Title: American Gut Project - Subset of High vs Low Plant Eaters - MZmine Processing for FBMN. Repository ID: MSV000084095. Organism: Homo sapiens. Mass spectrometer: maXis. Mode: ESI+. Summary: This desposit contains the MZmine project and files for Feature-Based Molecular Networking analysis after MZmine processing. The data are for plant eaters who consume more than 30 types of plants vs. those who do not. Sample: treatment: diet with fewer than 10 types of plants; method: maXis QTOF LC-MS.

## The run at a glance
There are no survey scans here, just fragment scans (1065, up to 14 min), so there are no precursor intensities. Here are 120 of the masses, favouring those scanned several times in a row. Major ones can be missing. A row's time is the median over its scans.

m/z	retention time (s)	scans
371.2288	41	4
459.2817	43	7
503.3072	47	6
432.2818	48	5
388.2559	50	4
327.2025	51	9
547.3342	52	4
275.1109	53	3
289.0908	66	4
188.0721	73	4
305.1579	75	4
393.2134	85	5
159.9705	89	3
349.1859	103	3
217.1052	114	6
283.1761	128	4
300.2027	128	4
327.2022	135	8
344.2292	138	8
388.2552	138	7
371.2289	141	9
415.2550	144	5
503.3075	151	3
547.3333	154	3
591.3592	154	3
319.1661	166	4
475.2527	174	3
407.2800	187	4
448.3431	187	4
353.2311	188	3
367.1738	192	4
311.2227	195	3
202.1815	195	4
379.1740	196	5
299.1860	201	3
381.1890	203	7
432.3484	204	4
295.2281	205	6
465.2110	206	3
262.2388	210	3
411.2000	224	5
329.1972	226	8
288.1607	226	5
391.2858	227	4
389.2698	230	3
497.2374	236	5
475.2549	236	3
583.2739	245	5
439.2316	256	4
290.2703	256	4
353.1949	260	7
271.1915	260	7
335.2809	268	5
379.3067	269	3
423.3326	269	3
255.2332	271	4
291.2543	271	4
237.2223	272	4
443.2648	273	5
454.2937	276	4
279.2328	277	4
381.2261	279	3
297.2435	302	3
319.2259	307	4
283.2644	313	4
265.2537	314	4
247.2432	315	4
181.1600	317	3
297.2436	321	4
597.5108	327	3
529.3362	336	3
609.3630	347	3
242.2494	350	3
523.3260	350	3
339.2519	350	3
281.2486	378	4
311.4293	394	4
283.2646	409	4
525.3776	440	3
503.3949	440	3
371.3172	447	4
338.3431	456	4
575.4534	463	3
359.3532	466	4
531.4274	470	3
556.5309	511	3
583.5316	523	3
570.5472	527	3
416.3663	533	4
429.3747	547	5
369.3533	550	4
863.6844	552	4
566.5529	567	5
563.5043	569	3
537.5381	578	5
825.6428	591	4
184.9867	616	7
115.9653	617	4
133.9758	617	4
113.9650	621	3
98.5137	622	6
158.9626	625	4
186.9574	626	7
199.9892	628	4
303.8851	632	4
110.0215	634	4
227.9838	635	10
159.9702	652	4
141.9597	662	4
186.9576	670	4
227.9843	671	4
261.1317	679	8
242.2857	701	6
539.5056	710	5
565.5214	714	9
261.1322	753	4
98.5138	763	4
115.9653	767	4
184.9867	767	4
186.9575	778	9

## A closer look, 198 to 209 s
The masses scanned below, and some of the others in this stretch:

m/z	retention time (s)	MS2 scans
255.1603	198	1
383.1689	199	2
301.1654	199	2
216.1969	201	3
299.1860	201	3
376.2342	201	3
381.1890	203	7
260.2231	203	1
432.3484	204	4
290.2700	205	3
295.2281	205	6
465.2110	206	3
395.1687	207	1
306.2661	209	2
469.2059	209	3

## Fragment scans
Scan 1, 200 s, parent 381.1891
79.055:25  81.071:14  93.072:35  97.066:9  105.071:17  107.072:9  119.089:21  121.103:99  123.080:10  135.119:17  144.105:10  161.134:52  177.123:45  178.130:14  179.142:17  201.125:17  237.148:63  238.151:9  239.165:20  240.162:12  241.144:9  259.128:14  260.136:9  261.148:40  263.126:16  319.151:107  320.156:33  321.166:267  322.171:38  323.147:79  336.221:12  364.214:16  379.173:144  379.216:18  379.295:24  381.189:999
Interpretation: Fragments with one fitting formula: 161.134 C12H17+, 121.103 C9H13+, 81.071 C6H9+, 79.055 C6H7+.

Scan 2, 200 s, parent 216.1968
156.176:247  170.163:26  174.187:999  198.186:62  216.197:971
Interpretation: Ion C12H26NO2+, likely [M+H]+ of C12H25NO2; structure open. Class: Carboxylic acids and derivatives.
Possible structures for C12H25NO2 [M+H]+ (probability):
- 0.20 CCCCCCCCN(CCO)C(C)=O (in silico)
- 0.80 something else
Assigned peaks:
- 156.176 = C10H22N+ (loss of C2H4O2)
- 174.187 = C10H24NO+ (loss of C2H2O)
- 198.186 = C12H24NO+ (loss of H2O)
- 216.197 = C12H26NO2+ (precursor)

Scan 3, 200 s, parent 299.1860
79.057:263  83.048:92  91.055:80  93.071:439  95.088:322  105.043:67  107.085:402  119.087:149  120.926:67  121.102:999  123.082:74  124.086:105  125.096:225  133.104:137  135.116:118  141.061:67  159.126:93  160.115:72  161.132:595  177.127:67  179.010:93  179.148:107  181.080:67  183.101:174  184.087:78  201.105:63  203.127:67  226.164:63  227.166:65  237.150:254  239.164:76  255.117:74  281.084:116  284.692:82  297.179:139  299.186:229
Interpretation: The ion is C16H27O5+.

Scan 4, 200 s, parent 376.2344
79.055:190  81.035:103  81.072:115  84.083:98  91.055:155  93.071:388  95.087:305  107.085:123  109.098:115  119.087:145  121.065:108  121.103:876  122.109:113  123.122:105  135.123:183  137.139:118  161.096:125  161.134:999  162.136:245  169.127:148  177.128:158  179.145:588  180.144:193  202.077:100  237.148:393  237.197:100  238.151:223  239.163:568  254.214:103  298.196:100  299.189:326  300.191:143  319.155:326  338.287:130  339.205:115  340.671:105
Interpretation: Ion formula probably C18H34NO7+.

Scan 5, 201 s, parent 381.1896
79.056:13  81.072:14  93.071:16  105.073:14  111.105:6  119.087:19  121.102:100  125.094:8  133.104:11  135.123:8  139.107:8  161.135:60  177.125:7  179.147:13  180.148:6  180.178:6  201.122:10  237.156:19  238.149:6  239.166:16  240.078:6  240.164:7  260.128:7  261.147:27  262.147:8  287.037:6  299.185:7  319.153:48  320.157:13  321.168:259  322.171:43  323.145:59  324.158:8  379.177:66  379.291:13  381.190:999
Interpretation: Ion formula probably C18H30NaO7+. This scan alone may not settle the call.

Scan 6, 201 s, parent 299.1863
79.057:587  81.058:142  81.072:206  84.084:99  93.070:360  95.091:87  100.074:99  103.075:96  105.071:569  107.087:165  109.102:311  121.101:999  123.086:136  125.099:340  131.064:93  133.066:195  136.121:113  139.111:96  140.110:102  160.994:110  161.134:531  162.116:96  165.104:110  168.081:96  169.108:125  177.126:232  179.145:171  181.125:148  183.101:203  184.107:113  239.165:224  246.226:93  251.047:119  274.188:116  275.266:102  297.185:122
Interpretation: Ion formula probably C16H27O5+.

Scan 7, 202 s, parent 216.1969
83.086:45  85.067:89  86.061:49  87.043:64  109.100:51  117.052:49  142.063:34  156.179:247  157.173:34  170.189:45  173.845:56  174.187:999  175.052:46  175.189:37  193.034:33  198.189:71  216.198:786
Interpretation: Ion C12H26NO2+, likely [M+H]+ of C12H25NO2; structure open. This scan alone may not settle the call.
Possible structures for C12H25NO2 [M+H]+ (probability):
- 0.13 CC(=O)NCCCCCCCCCCO (in silico)
- 0.04 CCCCCCCCN(CCO)C(C)=O (in silico)
- 0.83 something else
Assigned peaks:
- 83.086 = C6H11+
- 86.061 = C4H8NO+
- 174.187 = C10H24NO+ (loss of C2H2O)
- 216.198 = C12H26NO2+ (precursor)

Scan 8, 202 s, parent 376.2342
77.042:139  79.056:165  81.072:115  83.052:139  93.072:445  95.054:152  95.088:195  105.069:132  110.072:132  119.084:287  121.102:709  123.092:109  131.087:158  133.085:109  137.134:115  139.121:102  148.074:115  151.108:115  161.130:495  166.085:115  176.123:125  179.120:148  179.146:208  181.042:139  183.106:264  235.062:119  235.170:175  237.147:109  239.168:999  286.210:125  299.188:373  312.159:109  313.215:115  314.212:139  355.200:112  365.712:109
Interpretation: Ion formula probably C18H34NO7+.

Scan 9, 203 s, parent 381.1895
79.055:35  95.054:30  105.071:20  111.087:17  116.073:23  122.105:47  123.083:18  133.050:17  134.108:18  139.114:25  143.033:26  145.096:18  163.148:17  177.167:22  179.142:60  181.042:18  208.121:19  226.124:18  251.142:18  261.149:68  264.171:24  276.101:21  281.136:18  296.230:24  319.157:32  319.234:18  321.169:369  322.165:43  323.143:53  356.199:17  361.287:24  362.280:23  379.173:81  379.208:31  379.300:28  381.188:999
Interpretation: Losses from the precursor: C2H4O2 to 321.169. Fragments with one fitting formula: 105.071 C8H9+, 79.055 C6H7+.

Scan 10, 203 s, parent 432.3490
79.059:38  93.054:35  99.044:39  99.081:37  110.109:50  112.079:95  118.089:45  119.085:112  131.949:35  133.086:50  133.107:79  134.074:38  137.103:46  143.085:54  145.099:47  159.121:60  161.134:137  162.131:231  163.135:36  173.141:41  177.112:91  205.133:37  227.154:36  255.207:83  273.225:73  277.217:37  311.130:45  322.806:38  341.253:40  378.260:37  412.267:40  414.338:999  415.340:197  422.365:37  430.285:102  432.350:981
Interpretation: Ion formula probably C27H46NO3+.

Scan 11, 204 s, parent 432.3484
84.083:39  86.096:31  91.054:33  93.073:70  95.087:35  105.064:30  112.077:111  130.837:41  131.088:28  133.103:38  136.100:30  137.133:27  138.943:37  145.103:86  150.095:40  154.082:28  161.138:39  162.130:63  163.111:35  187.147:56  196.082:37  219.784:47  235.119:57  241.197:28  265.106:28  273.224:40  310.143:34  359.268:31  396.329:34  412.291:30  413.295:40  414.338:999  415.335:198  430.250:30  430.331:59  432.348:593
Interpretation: The ion is C27H46NO3+.

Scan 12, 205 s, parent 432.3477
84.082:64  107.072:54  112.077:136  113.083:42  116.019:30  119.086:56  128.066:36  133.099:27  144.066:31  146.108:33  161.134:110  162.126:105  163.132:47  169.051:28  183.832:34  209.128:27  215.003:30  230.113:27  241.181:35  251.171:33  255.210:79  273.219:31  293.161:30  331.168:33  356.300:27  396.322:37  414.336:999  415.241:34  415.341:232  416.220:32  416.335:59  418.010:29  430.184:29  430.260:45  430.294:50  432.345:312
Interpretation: The ion is C27H46NO3+. This scan alone may not settle the call.

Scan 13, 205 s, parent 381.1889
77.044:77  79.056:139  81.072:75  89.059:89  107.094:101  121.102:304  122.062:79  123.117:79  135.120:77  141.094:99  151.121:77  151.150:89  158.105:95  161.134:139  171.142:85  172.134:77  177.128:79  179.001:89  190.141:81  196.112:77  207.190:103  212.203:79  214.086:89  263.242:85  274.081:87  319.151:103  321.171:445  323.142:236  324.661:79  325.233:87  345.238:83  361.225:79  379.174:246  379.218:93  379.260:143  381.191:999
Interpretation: The ion is C18H30NaO7+. This scan alone may not settle the call.

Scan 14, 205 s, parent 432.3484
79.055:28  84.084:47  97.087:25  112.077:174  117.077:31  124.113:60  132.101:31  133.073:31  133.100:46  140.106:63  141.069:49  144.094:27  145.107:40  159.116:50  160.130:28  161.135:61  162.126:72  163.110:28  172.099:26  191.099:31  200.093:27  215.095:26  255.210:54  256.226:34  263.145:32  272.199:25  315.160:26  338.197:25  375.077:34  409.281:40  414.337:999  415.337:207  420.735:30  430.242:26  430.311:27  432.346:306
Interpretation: The ion is C27H46NO3+. This scan alone may not settle the call.

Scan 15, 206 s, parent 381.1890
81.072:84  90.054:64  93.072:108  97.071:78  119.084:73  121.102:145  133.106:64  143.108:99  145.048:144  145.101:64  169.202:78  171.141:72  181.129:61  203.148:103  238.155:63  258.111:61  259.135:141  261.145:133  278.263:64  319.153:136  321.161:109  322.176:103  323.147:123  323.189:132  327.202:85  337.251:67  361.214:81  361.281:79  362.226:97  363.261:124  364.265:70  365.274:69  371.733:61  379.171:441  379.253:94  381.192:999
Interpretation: The ion is C18H30NaO7+. This scan alone may not settle the call.

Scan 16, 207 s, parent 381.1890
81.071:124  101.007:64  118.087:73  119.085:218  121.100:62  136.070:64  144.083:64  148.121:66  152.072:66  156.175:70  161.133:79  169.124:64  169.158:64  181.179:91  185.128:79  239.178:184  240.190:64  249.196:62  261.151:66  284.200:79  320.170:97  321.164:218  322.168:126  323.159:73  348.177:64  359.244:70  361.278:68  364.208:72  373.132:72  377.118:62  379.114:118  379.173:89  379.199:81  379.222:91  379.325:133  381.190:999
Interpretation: The ion is C18H30NaO7+. This scan alone may not settle the call.

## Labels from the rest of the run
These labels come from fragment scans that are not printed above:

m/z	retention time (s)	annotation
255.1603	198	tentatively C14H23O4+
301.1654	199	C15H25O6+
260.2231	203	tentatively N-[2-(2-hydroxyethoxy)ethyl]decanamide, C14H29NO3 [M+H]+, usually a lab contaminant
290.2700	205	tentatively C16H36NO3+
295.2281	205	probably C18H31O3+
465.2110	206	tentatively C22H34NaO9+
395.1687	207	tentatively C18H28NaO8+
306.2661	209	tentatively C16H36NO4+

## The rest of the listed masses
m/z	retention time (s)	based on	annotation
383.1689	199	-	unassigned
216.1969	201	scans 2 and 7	probably C12H25NO2 [M+H]+
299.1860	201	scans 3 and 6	probably C16H27O5+
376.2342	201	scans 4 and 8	tentatively C18H34NO7+
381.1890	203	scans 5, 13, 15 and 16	tentatively C18H30NaO7+
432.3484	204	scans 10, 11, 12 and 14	tentatively C27H46NO3+
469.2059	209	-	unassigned